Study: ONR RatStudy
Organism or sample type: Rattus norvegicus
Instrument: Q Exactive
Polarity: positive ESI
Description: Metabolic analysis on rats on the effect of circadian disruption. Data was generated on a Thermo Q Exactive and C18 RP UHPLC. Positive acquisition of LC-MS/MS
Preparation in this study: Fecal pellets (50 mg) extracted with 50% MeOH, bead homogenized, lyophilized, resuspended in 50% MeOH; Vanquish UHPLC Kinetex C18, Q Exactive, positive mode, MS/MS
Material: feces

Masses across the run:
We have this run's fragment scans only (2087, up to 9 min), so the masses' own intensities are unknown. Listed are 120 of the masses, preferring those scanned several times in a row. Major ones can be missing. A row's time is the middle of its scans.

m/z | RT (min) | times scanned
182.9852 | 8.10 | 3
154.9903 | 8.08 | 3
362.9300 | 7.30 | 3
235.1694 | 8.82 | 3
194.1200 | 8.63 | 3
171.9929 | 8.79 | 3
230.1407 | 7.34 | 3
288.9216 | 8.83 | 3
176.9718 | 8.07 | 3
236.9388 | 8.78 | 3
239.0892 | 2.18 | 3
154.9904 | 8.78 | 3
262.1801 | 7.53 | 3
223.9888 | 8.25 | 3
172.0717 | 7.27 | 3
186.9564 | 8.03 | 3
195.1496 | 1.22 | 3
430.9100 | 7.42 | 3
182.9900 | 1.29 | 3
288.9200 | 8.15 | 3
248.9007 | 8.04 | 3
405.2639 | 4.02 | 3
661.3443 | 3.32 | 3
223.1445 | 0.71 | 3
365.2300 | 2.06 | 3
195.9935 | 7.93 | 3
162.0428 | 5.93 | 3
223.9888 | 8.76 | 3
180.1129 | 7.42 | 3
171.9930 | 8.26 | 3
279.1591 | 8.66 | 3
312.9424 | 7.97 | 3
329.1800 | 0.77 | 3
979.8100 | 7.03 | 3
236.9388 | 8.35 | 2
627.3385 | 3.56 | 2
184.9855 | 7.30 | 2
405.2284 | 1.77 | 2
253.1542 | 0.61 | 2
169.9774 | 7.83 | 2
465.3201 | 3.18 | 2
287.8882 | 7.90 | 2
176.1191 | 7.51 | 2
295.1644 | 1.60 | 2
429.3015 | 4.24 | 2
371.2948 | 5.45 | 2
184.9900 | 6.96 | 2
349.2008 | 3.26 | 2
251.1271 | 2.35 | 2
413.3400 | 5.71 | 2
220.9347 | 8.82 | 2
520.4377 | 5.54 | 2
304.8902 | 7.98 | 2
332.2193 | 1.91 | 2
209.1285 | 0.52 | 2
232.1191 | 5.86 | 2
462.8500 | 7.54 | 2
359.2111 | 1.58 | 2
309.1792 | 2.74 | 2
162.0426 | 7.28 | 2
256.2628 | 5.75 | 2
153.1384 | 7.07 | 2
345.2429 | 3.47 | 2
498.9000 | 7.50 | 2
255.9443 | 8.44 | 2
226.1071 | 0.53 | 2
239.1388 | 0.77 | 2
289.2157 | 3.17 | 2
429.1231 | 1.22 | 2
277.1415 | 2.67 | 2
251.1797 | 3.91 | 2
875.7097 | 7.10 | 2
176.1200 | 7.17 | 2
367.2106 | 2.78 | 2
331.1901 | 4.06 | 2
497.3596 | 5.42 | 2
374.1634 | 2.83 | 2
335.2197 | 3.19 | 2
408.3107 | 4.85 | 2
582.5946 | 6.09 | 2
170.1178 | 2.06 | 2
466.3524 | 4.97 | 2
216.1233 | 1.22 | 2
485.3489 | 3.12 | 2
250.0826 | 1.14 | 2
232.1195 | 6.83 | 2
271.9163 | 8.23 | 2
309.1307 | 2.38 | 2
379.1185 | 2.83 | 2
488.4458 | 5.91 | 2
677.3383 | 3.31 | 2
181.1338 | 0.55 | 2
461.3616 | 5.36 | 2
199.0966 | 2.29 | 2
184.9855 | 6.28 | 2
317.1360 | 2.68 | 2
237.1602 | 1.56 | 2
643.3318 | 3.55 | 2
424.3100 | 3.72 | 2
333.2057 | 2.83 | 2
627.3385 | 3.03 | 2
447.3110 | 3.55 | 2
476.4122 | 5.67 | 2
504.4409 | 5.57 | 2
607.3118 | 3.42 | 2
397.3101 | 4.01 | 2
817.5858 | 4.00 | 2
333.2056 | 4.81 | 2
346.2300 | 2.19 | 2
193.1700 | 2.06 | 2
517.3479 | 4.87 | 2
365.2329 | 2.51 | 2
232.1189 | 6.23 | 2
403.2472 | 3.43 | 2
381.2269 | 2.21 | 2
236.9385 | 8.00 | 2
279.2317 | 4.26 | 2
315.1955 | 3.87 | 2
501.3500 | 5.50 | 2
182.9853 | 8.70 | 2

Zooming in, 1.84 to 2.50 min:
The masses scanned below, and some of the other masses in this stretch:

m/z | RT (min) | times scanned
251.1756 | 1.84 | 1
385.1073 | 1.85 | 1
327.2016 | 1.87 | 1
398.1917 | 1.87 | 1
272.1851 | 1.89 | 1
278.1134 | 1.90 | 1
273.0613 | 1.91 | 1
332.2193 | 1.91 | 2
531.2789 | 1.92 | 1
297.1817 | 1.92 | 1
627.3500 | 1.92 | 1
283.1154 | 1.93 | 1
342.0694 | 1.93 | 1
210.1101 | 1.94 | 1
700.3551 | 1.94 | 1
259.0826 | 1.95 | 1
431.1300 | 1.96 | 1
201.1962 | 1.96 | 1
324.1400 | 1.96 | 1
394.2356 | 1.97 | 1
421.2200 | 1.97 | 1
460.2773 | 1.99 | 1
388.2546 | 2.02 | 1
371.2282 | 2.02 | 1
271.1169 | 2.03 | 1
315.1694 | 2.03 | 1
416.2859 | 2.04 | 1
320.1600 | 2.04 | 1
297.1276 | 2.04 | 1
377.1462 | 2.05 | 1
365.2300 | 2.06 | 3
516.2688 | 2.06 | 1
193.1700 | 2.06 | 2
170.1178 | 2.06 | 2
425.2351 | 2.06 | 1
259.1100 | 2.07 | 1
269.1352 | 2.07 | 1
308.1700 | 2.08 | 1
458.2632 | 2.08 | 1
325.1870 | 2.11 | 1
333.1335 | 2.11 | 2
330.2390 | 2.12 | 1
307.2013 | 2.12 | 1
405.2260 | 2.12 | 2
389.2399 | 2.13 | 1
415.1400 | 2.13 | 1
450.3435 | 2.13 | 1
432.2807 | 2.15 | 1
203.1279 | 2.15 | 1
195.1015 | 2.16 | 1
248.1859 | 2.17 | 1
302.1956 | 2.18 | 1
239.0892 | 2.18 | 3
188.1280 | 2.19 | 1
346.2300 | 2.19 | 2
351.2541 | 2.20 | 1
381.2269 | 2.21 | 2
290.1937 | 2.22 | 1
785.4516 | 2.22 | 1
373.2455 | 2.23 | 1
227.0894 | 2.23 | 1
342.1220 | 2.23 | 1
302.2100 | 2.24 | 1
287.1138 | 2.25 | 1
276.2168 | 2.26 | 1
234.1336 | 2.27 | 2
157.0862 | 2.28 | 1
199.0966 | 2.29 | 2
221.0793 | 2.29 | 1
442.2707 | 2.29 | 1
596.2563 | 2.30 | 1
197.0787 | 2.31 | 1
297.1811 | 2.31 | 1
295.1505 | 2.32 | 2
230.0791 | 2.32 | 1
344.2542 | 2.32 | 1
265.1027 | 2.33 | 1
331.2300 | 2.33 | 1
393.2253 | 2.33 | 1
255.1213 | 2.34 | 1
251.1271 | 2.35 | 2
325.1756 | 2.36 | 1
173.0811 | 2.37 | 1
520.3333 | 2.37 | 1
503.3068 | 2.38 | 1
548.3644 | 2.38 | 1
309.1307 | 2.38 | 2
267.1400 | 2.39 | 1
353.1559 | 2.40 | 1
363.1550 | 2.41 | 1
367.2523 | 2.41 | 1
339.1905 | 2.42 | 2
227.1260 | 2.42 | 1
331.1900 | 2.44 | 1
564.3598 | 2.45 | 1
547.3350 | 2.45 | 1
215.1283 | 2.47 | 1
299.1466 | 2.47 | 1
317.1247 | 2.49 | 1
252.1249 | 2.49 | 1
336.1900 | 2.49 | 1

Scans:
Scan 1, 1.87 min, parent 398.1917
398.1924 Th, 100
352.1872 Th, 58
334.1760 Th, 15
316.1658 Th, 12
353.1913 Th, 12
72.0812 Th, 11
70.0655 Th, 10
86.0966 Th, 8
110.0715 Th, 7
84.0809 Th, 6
Best ion formula, uncertain: C18H28N3O7+.
Peak assignments:
- m/z 398.1924 precursor
- m/z 352.1872 C17H26N3O5+
- m/z 334.1760 C17H24N3O4+
- m/z 316.1658 C17H22N3O3+
- m/z 110.0715 C5H8N3+
- m/z 86.0966 C5H12N+
- m/z 84.0809 C5H10N+
- m/z 72.0812 C4H10N+
- m/z 70.0655 C4H8N+

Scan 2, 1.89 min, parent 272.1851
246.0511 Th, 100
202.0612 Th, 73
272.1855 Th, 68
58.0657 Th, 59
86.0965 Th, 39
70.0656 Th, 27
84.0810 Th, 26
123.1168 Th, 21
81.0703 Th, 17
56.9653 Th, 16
Ion C14H26NO4+, likely [M+H]+ of C14H25NO4; structure open.

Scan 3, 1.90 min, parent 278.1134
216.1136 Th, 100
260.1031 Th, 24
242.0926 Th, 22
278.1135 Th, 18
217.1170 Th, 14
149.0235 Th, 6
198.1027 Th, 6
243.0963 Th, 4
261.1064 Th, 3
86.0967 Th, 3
Ion C13H16N3O4+, likely [M+H]+ of C13H15N3O4; structure open.
Peak assignments:
- m/z 278.1135 precursor
- m/z 260.1031 C13H14N3O3+
- m/z 242.0926 C13H12N3O2+
- m/z 216.1136 C12H14N3O+
- m/z 198.1027 C12H12N3+
- m/z 149.0235 C8H5O3+

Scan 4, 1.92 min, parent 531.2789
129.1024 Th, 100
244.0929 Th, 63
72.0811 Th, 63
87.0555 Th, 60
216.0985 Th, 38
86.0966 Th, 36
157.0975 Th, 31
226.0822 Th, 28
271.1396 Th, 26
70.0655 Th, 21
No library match. Formula: undetermined. Small ions: 87.0555 C3H7N2O+, 86.0966 C5H12N+, 72.0811 C4H10N+, 70.0655 C4H8N+. Often a marker: 86.0966 (leucine or isoleucine immonium), 70.0655 (proline immonium); isomers are possible.

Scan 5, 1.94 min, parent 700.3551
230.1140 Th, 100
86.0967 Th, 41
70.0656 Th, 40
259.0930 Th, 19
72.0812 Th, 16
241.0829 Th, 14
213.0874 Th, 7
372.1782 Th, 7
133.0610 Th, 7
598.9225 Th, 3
Tentatively CCC(C)C(NC(=O)C(CCC(=O)O)NC(=O)C(N)CCC(=O)O)C(=O)NC(C(=O)N1CCCC1C(=O)NC(CC(N)=O)C(=O)O)C(C)C or a related isomer (C30H49N7O12, [M+H]+).
Peak assignments:
- m/z 133.0610 C4H9N2O3+
- m/z 86.0967 C5H12N+
- m/z 72.0812 C4H10N+
- m/z 70.0656 C4H8N+
Candidates for C30H49N7O12 [M+H]+, with the chance of each:
- 0.31 CCC(C)C(NC(=O)C(CCC(=O)O)NC(=O)C(N)CCC(=O)O)C(=O)NC(C(=O)N1CCCC1C(=O)NC(CC(N)=O)C(=O)O)C(C)C
- 0.69 none of these

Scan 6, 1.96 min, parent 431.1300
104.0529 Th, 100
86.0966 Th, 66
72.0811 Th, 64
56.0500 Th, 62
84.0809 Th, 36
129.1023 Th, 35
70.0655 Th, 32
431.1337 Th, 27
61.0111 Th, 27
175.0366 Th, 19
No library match. Formula: undetermined. Small ions: 86.0966 C5H12N+, 84.0809 C5H10N+, 72.0811 C4H10N+, 70.0655 C4H8N+, 56.0500 C3H6N+. Often a marker: 86.0966 (leucine or isoleucine immonium), 84.0809 (lysine or pipecolate immonium), 70.0655 (proline immonium); isomers are possible.

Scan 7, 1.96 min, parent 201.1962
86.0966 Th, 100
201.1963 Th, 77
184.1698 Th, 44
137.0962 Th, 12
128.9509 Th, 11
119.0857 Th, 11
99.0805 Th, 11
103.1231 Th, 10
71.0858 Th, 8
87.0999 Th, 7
Tentatively N-(5-aminopentyl)hexanamide, CCCCCC(=O)NCCCCCN or a related isomer (C11H24N2O, [M+H]+). The candidate was generated in silico.
Peak assignments:
- m/z 201.1963 precursor
- m/z 184.1698 C11H22NO+
- m/z 103.1231 C5H15N2+
- m/z 99.0805 C6H11O+
- m/z 86.0966 C5H12N+
- m/z 71.0858 C5H11+

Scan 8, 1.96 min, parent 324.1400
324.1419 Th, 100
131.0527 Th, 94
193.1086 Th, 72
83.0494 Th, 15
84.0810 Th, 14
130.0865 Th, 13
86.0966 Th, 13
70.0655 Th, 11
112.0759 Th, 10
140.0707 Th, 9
Best ion formula, uncertain: C14H23NNaO6+. Another ion of the same compound would help confirm this.
Peak assignments:
- m/z 324.1419 precursor
- m/z 193.1086 C8H17O5+
- m/z 140.0707 C7H10NO2+
- m/z 130.0865 C6H12NO2+
- m/z 112.0759 C6H10NO+
- m/z 86.0966 C5H12N+
- m/z 84.0810 C5H10N+
- m/z 83.0494 C5H7O+
- m/z 70.0655 C4H8N+

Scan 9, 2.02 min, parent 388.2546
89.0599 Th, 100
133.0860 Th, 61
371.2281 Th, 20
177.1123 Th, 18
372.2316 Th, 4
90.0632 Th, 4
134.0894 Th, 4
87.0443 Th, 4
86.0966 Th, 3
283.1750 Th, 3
Best structure, with high confidence: Octaethylene glycol, OCCOCCOCCOCCOCCOCCOCCOCCO (C16H34O9, [M+NH4]+).
Peak assignments:
- m/z 371.2281 C16H35O9+
- m/z 177.1123 C8H17O4+ (piece *CCOCCOCCOCCO)
- m/z 133.0860 C6H13O3+ (piece *CCOCCOCCO)
- m/z 89.0599 C4H9O2+ (piece *CCOCCO)
Candidates for C16H34O9 [M+NH4]+, with the chance of each:
- 0.90 Octaethylene glycol, OCCOCCOCCOCCOCCOCCOCCOCCO
- 0.10 none of these

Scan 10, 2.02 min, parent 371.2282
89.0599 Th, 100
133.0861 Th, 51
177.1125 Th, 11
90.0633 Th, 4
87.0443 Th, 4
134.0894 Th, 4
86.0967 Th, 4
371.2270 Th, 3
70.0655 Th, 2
Appears at about the same time as scan 9, and the two masses fit one molecule, C16H34O9, as [M+NH4]+ there and [M+H]+ here. Best structure, with high confidence: Octaethylene glycol, OCCOCCOCCOCCOCCOCCOCCOCCO (C16H34O9, [M+H]+). Class: Organooxygen compounds.
Peak assignments:
- m/z 371.2270 precursor
- m/z 177.1125 C8H17O4+ (piece *CCOCCOCCOCCO)
- m/z 133.0861 C6H13O3+ (piece *CCOCCOCCO)
- m/z 89.0599 C4H9O2+ (piece *CCOCCO)
Candidates for C16H34O9 [M+H]+, with the chance of each:
- 0.92 Octaethylene glycol, OCCOCCOCCOCCOCCOCCOCCOCCO
- 0.08 none of these

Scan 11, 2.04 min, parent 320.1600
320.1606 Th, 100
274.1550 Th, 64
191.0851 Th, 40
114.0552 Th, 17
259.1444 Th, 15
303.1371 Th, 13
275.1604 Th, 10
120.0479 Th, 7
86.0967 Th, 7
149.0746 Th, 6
Ion C16H22N3O4+, likely [M+H]+ of C16H21N3O4; structure open.
Peak assignments:
- m/z 320.1606 precursor
- m/z 274.1550 C15H20N3O2+
- m/z 259.1444 C15H19N2O2+
- m/z 191.0851 C15H11+
- m/z 114.0552 C5H8NO2+
- m/z 86.0967 C5H12N+

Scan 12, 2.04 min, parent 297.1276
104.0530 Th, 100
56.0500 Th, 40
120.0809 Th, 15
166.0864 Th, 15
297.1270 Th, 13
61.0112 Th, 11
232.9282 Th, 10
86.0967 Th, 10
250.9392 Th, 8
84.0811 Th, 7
Level 2: H-Met-Phe-OH | C14H20N2O3S | [M+H]+ | CSCCC(N)C(=O)NC(Cc1ccccc1)C(=O)O A positional isomer or stereoisomer could give the same spectrum.
Peak assignments:
- m/z 297.1270 precursor
- m/z 166.0864 C9H12NO2+ (piece *NC(Cc1ccccc1)C(=O)O)
- m/z 120.0809 C8H10N+ phenylalanine immonium
- m/z 104.0530 C4H10NS+ (piece *C(N)CCSC)
- m/z 86.0967 C5H12N+
- m/z 84.0811 C5H10N+
- m/z 61.0112 C2H5S+
- m/z 56.0500 C3H6N+

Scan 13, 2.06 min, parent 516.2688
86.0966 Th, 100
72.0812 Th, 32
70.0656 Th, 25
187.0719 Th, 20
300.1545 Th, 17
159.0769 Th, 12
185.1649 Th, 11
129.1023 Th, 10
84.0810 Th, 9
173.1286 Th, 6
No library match. Formula: undetermined. Small ions: 86.0966 C5H12N+, 84.0810 C5H10N+, 72.0812 C4H10N+, 70.0656 C4H8N+. Often a marker: 86.0966 (leucine or isoleucine immonium), 70.0656 (proline immonium); isomers are possible.

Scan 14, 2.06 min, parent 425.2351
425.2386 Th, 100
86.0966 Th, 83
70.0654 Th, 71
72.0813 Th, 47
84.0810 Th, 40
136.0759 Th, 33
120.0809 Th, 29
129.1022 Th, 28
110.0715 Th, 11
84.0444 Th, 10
Best ion formula, uncertain: C18H34N4NaO6+.
Peak assignments:
- m/z 425.2386 precursor
- m/z 136.0759 C8H10NO+
- m/z 129.1022 C6H13N2O+
- m/z 120.0809 C8H10N+
- m/z 110.0715 C5H8N3+
- m/z 86.0966 C5H12N+
- m/z 84.0810 C5H10N+
- m/z 84.0444 C4H6NO+
- m/z 72.0813 C4H10N+
- m/z 70.0654 C4H8N+

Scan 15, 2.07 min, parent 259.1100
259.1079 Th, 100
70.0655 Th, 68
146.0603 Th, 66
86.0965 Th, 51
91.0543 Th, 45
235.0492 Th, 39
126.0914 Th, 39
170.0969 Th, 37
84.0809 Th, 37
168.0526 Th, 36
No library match. Ranked ion formulas (unconfirmed): C11H19N2O3S+ 0.14. Small ions: 170.0969 C12H12N+, 91.0543 C7H7+, 86.0965 C5H12N+, 84.0809 C5H10N+, 70.0655 C4H8N+. Often a marker: 91.0543 (benzyl or tropylium), 86.0965 (leucine or isoleucine immonium), 84.0809 (lysine or pipecolate immonium); isomers are possible.

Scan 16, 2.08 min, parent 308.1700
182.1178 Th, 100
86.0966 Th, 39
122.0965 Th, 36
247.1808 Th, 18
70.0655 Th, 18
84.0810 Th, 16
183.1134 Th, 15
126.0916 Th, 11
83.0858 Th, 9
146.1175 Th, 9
Best ion formula, uncertain: C13H26NO7+. This spectrum alone may not be enough to confirm it.
Peak assignments:
- m/z 182.1178 C10H16NO2+
- m/z 83.0858 C6H11+

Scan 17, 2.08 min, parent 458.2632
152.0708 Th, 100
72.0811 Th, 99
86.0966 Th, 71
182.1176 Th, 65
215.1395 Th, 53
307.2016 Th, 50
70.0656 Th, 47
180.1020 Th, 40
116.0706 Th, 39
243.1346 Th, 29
Best ion formula, uncertain: C25H36N3O5+.
Peak assignments:
- m/z 307.2016 C17H27N2O3+
- m/z 243.1346 C11H19N2O4+
- m/z 215.1395 C10H19N2O3+
- m/z 182.1176 C10H16NO2+
- m/z 180.1020 C10H14NO2+
- m/z 152.0708 C8H10NO2+
- m/z 116.0706 C5H10NO2+
- m/z 86.0966 C5H12N+
- m/z 72.0811 C4H10N+
- m/z 70.0656 C4H8N+

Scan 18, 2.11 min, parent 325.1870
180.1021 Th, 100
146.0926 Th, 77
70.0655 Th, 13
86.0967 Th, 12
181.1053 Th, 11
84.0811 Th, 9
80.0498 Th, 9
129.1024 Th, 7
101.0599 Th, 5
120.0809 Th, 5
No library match. Ranked ion formulas (unconfirmed): C15H25N4O4+ 0.19. Small ions: 120.0809 C8H10N+, 86.0967 C5H12N+, 84.0811 C5H10N+, 80.0498 C5H6N+, 70.0655 C4H8N+.

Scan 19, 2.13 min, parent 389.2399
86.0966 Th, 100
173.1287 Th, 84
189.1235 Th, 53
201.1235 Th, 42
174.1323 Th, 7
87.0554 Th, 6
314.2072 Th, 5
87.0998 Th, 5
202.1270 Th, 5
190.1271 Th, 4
Ion C17H33N4O6+, likely [M+H]+ of C17H32N4O6; structure open. Class: Polypeptides.
Peak assignments:
- m/z 314.2072 C15H28N3O4+
- m/z 201.1235 C9H17N2O3+
- m/z 189.1235 C8H17N2O3+
- m/z 173.1287 C8H17N2O2+
- m/z 87.0554 C3H7N2O+
- m/z 86.0966 C5H12N+
Candidates for C17H32N4O6 [M+H]+, with the chance of each:
- 0.12 CC(C)CC(NC(=O)C(N)CO)C(=O)NC(CC(C)C)C(=O)NCC(=O)O (in silico)
- 0.03 CCC(C)C(NC(=O)C(N)CO)C(=O)NC(CC(C)C)C(=O)NCC(=O)O (in silico)
- 0.85 none of these

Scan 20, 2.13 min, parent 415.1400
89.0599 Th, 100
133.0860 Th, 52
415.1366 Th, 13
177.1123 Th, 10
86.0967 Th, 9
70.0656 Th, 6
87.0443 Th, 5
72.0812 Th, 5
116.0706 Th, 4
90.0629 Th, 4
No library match. Formula: undetermined. Small ions: 89.0599 C4H9O2+, 87.0443 C4H7O2+, 86.0967 C5H12N+, 70.0656 C4H8N+. Often a marker: 89.0599 (polyethylene glycol unit); isomers are possible.

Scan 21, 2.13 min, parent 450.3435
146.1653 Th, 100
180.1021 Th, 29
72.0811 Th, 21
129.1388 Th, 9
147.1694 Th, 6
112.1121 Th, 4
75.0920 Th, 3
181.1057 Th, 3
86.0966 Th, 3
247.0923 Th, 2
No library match. Ranked ion formulas (unconfirmed): C24H44N5O3+ 0.16. Small ions: 146.1653 C7H20N3+, 129.1388 C7H17N2+, 72.0811 C4H10N+.

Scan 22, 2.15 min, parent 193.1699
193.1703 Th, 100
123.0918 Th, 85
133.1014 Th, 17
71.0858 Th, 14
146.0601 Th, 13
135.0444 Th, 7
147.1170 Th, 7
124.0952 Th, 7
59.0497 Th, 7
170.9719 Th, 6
Composition C12H21N2+; not identified further.
Peak assignments:
- m/z 193.1703 precursor
- m/z 147.1170 C11H15+
- m/z 133.1014 C10H13+
- m/z 123.0918 C7H11N2+
- m/z 71.0858 C5H11+

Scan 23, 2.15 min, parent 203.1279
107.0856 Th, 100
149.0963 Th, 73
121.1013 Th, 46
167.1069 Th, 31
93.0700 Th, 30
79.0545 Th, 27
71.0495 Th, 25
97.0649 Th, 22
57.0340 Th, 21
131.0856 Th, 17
Ion C10H19O4+, likely [M+H]+ of C10H18O4; structure open.
Peak assignments:
- m/z 167.1069 C10H15O2+
- m/z 149.0963 C10H13O+
- m/z 131.0856 C10H11+
- m/z 121.1013 C9H13+
- m/z 107.0856 C8H11+
- m/z 97.0649 C6H9O+
- m/z 93.0700 C7H9+
- m/z 79.0545 C6H7+
- m/z 71.0495 C4H7O+
- m/z 57.0340 C3H5O+

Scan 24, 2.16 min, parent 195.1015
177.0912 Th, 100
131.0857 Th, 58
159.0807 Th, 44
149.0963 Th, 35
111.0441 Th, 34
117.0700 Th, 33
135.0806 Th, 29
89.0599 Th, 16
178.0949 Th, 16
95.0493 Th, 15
Composition C11H15O3+; not identified further.
Peak assignments:
- m/z 177.0912 C11H13O2+
- m/z 159.0807 C11H11O+
- m/z 149.0963 C10H13O+
- m/z 135.0806 C9H11O+
- m/z 131.0857 C10H11+
- m/z 117.0700 C9H9+
- m/z 111.0441 C6H7O2+
- m/z 95.0493 C6H7O+

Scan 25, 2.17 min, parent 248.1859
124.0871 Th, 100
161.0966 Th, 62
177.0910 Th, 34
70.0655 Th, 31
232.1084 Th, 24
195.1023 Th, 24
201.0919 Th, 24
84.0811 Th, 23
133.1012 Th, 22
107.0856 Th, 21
Best ion formula, uncertain: C12H26NO4+. This spectrum alone may not be enough to confirm it.

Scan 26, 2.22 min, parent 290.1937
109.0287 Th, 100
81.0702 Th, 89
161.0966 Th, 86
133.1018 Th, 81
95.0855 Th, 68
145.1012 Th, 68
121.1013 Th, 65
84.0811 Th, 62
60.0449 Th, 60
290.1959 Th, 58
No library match. Formula: undetermined. Small ions: 145.1012 C11H13+, 133.1018 C10H13+, 121.1013 C9H13+, 95.0855 C7H11+, 84.0811 C5H10N+, 81.0702 C6H9+, 60.0449 C2H6NO+. Often a marker: 84.0811 (lysine or pipecolate immonium); isomers are possible.

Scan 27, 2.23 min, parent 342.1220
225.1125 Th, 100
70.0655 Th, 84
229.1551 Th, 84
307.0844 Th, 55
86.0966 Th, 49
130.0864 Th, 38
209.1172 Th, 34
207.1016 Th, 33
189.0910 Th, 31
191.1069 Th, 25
Best ion formula, uncertain: C12H24NO8S+. Some main peaks are unassigned, so the spectrum may be mixed.

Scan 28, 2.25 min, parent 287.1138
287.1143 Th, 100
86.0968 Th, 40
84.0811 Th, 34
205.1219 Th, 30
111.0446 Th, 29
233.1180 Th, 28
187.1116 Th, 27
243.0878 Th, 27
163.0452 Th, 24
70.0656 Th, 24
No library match. Ranked ion formulas (unconfirmed): C14H15N4O3+ 0.13. Small ions: 111.0446 C6H7O2+, 86.0968 C5H12N+, 84.0811 C5H10N+, 70.0656 C4H8N+. Often a marker: 86.0968 (leucine or isoleucine immonium), 84.0811 (lysine or pipecolate immonium), 70.0656 (proline immonium); isomers are possible.

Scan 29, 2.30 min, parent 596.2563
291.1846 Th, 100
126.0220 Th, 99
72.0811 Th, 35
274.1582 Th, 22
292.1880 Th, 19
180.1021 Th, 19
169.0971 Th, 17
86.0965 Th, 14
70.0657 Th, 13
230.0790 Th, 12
Best ion formula, uncertain: C26H46NO10S2+.
Peak assignments:
- m/z 274.1582 C20H20N+
- m/z 180.1021 C10H14NO2+
- m/z 126.0220 C2H8NO3S+
- m/z 86.0965 C5H12N+
- m/z 72.0811 C4H10N+
- m/z 70.0657 C4H8N+

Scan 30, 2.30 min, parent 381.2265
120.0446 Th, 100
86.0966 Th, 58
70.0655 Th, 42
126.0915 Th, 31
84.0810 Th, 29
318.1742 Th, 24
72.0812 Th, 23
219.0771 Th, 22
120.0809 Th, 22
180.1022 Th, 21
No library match. Formula: undetermined. Small ions: 120.0809 C8H10N+, 86.0966 C5H12N+, 84.0810 C5H10N+, 72.0812 C4H10N+, 70.0655 C4H8N+. Often a marker: 120.0809 (phenylalanine immonium), 86.0966 (leucine or isoleucine immonium), 84.0810 (lysine or pipecolate immonium); isomers are possible.

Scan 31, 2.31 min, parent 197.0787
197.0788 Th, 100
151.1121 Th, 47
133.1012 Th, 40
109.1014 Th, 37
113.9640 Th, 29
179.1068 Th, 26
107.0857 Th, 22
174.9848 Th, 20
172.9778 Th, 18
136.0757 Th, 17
Ion C8H14NaO4+, likely [M+Na]+ of C8H14O4; structure open. Some main peaks are unassigned, so the spectrum may be mixed.

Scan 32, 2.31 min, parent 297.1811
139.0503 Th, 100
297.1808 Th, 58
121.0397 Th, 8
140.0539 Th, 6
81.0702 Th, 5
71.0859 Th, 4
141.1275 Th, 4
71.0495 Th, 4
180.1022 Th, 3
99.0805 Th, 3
Best ion formula, uncertain: C15H25N2O4+. This spectrum alone may not be enough to confirm it.
Peak assignments:
- m/z 297.1808 precursor
- m/z 141.1275 C9H17O+
- m/z 139.0503 C6H7N2O2+
- m/z 121.0397 C6H5N2O+
- m/z 81.0702 C6H9+
- m/z 71.0859 C5H11+

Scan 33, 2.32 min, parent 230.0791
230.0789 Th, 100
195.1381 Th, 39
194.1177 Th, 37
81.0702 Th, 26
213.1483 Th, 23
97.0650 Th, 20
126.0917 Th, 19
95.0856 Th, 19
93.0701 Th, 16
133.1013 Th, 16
Ion C11H13NNaO3+, likely [M+Na]+ of C11H13NO3; structure open. Another ion of the same compound would help confirm this.
Peak assignments:
- m/z 230.0789 precursor
- m/z 133.1013 C10H13+
- m/z 126.0917 C7H12NO+
- m/z 97.0650 C6H9O+
- m/z 95.0856 C7H11+
- m/z 93.0701 C7H9+
- m/z 81.0702 C6H9+

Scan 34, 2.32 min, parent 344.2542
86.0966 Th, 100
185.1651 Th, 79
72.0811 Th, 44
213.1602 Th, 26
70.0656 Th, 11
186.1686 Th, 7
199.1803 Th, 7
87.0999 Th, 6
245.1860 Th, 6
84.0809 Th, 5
Ion C17H34N3O4+, likely [M+H]+ of C17H33N3O4; structure open. Class: Polypeptides.
Peak assignments:
- m/z 245.1860 C12H25N2O3+
- m/z 213.1602 C11H21N2O2+
- m/z 199.1803 C11H23N2O+
- m/z 185.1651 C10H21N2O+
- m/z 86.0966 C5H12N+
- m/z 84.0809 C5H10N+
- m/z 72.0811 C4H10N+
- m/z 70.0656 C4H8N+
Candidates for C17H33N3O4 [M+H]+, with the chance of each:
- 0.06 Val-Ile-Ile, CCC(C)C(NC(=O)C(NC(=O)C(N)C(C)C)C(C)CC)C(=O)O
- 0.04 Val-Ile-Leu, CCC(C)C(NC(=O)C(N)C(C)C)C(=O)NC(CC(C)C)C(=O)O
- 0.03 Val-Leu-Ile, CCC(C)C(NC(=O)C(CC(C)C)NC(=O)C(N)C(C)C)C(=O)O
- 0.87 none of these

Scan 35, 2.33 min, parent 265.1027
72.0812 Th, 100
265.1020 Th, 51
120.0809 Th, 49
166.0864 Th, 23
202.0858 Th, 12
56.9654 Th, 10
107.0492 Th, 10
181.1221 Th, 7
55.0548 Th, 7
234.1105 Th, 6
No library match. Ranked ion formulas (unconfirmed): C9H17N2O7+ 0.18. Small ions: 72.0812 C4H10N+, 55.0548 C4H7+.

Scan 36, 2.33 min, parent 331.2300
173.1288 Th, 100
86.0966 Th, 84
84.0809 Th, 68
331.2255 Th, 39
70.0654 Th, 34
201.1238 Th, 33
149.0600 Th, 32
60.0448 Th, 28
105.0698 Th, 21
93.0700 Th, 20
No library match. Formula: undetermined. Small ions: 105.0698 C8H9+, 93.0700 C7H9+, 86.0966 C5H12N+, 84.0809 C5H10N+, 70.0654 C4H8N+, 60.0448 C2H6NO+. Often a marker: 86.0966 (leucine or isoleucine immonium), 84.0809 (lysine or pipecolate immonium), 70.0654 (proline immonium); isomers are possible.

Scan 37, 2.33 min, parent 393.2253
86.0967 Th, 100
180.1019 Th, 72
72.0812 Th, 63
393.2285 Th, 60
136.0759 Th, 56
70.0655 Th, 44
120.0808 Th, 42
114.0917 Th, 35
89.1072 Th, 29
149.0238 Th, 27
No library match. Formula: undetermined. Small ions: 120.0808 C8H10N+, 89.1072 C4H13N2+, 86.0967 C5H12N+, 72.0812 C4H10N+, 70.0655 C4H8N+. Often a marker: 120.0808 (phenylalanine immonium), 86.0967 (leucine or isoleucine immonium), 70.0655 (proline immonium); isomers are possible.

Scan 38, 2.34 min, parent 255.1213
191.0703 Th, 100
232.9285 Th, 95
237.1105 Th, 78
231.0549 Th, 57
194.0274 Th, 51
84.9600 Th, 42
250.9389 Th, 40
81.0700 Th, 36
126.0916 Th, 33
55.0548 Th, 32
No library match. Formula: undetermined. Precursor loses H2O to 237.1105. Small ions: 81.0700 C6H9+, 55.0548 C4H7+.

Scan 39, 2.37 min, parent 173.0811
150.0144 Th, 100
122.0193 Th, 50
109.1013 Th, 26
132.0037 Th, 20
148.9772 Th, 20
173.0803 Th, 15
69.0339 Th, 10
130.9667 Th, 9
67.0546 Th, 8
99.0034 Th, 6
Best ion formula, uncertain: C8H13O4+. Possibly formed in the source. Some main peaks are unassigned, so the spectrum may be mixed.

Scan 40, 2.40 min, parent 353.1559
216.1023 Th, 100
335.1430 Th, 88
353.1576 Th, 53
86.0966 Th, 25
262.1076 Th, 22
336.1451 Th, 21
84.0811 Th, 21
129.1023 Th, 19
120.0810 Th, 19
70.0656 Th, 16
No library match. Formula: undetermined. Small ions: 120.0810 C8H10N+, 86.0966 C5H12N+, 84.0811 C5H10N+, 70.0656 C4H8N+. Often a marker: 120.0810 (phenylalanine immonium), 86.0966 (leucine or isoleucine immonium), 84.0811 (lysine or pipecolate immonium); isomers are possible.

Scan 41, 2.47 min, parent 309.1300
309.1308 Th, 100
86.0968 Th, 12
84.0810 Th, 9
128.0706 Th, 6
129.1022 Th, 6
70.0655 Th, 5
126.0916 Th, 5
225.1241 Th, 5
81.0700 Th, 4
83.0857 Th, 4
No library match. Ranked ion formulas (unconfirmed): C11H21N2O8+ 0.82. Top candidate: [M+H]+ of C11H20N2O8. If C11H21N2O8+: peaks explained: 129.1022 C6H13N2O+, 128.0706 C6H10NO2+, 126.0916 C7H12NO+, 86.0968 C5H12N+, 84.0810 C5H10N+, 83.0857 C6H11+, 81.0700 C6H9+, 70.0655 C4H8N+.

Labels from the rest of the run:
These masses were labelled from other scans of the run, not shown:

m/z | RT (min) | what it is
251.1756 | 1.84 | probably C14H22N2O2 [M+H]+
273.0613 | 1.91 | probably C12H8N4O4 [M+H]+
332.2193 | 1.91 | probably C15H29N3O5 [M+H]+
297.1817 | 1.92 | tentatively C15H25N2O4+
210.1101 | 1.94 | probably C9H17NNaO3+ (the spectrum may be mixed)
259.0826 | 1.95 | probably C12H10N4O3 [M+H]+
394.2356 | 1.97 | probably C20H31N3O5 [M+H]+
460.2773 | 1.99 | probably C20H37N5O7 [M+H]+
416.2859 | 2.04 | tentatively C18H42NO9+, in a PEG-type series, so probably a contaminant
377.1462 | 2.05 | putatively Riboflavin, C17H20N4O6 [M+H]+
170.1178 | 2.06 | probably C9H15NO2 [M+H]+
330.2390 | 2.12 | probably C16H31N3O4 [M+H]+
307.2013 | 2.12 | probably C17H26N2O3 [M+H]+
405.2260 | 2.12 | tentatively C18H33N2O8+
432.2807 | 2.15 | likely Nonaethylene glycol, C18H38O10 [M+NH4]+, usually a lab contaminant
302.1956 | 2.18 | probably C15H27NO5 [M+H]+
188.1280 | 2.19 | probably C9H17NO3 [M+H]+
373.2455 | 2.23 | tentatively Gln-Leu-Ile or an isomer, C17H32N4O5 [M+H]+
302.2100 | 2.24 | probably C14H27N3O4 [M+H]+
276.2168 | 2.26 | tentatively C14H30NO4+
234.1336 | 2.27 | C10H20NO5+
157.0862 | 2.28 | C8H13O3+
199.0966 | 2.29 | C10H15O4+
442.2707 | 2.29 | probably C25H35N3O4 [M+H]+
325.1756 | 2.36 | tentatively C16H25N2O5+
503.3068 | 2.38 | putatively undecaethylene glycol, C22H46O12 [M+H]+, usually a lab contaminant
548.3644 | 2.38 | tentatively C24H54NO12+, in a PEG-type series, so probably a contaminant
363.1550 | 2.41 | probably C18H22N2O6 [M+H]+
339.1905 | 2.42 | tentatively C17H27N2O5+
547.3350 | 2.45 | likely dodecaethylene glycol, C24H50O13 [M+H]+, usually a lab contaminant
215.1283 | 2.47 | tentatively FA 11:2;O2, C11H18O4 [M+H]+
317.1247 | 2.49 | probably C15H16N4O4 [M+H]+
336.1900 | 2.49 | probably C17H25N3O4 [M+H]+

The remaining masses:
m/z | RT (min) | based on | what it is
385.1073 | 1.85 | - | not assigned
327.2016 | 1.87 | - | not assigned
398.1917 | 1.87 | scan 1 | tentatively C18H28N3O7+
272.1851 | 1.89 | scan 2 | probably C14H25NO4 [M+H]+
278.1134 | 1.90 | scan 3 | probably C13H15N3O4 [M+H]+
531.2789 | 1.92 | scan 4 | not assigned
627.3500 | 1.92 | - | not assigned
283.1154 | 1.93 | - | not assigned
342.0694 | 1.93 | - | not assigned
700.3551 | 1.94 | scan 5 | tentatively CCC(C)C(NC(=O)C(CCC(=O)O)NC(=O)C(N)CCC(=O)O)C(=O)NC(C(=O)N1CCCC1C(=O)NC(CC(N)=O)C(=O)O)C(C)C or an isomer, C30H49N7O12 [M+H]+
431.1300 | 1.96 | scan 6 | not assigned
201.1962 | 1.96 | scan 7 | tentatively N-(5-aminopentyl)hexanamide or an isomer, C11H24N2O [M+H]+
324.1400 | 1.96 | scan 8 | tentatively C14H23NNaO6+
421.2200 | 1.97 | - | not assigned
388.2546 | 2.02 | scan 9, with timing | probably [M+NH4]+ of the molecule that gives 371.2282 (Octaethylene glycol), usually a lab contaminant
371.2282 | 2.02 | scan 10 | Octaethylene glycol, C16H34O9 [M+H]+, usually a lab contaminant
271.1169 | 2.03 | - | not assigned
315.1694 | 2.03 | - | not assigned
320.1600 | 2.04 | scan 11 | probably C16H21N3O4 [M+H]+
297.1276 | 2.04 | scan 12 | putatively H-Met-Phe-OH, C14H20N2O3S [M+H]+
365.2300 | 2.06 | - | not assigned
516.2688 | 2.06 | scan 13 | not assigned
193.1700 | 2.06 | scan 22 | C12H21N2+
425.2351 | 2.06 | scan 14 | tentatively C18H34N4NaO6+
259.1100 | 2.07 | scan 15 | not assigned
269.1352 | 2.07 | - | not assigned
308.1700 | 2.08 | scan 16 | tentatively C13H26NO7+
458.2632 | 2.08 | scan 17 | tentatively C25H36N3O5+
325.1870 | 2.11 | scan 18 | not assigned
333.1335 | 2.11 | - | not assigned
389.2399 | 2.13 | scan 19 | probably C17H32N4O6 [M+H]+
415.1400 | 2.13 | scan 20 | not assigned
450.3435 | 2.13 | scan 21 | not assigned
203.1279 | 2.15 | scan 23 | probably C10H18O4 [M+H]+
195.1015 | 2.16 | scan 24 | C11H15O3+
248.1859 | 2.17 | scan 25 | tentatively C12H26NO4+
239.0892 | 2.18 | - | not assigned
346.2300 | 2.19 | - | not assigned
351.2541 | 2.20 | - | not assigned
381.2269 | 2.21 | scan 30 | not assigned
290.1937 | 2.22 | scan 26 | not assigned
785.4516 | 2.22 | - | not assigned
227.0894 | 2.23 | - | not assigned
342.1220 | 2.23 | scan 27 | tentatively C12H24NO8S+ (the spectrum may be mixed)
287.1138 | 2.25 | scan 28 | not assigned
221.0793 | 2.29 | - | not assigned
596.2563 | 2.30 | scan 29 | tentatively C26H46NO10S2+
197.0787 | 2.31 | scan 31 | probably C8H14O4 [M+Na]+ (the spectrum may be mixed)
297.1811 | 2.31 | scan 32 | tentatively C15H25N2O4+
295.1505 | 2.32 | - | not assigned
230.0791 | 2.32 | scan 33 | probably C11H13NO3 [M+Na]+
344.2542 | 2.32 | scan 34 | probably C17H33N3O4 [M+H]+
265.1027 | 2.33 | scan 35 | not assigned
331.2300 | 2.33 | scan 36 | not assigned
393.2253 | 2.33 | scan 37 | not assigned
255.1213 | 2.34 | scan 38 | not assigned
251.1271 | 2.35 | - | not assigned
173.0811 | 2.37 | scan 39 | tentatively C8H13O4+ (the spectrum may be mixed)
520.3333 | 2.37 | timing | probably [M+NH4]+ of the molecule that gives 503.3068 (putatively undecaethylene glycol), usually a lab contaminant
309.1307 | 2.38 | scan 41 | not assigned
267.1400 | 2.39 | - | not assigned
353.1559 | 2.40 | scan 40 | not assigned
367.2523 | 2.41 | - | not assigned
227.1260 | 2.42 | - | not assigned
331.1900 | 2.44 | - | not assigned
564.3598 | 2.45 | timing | probably [M+NH4]+ of the molecule that gives 547.3350 (likely dodecaethylene glycol), usually a lab contaminant
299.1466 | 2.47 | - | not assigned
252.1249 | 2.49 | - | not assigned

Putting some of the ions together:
- At 2.02 min, 2 masses probably come from one molecule, Octaethylene glycol (C16H34O9), usually a lab contaminant: 371.2282 [M+H]+ and 388.2546 [M+NH4]+.
- At 2.38 min, 2 masses probably come from one molecule, putatively undecaethylene glycol (C22H46O12), usually a lab contaminant: 503.3068 [M+H]+ and 520.3333 [M+NH4]+.
- At 2.45 min, 2 masses probably come from one molecule, likely dodecaethylene glycol (C24H50O13), usually a lab contaminant: 547.3350 [M+H]+ and 564.3598 [M+NH4]+.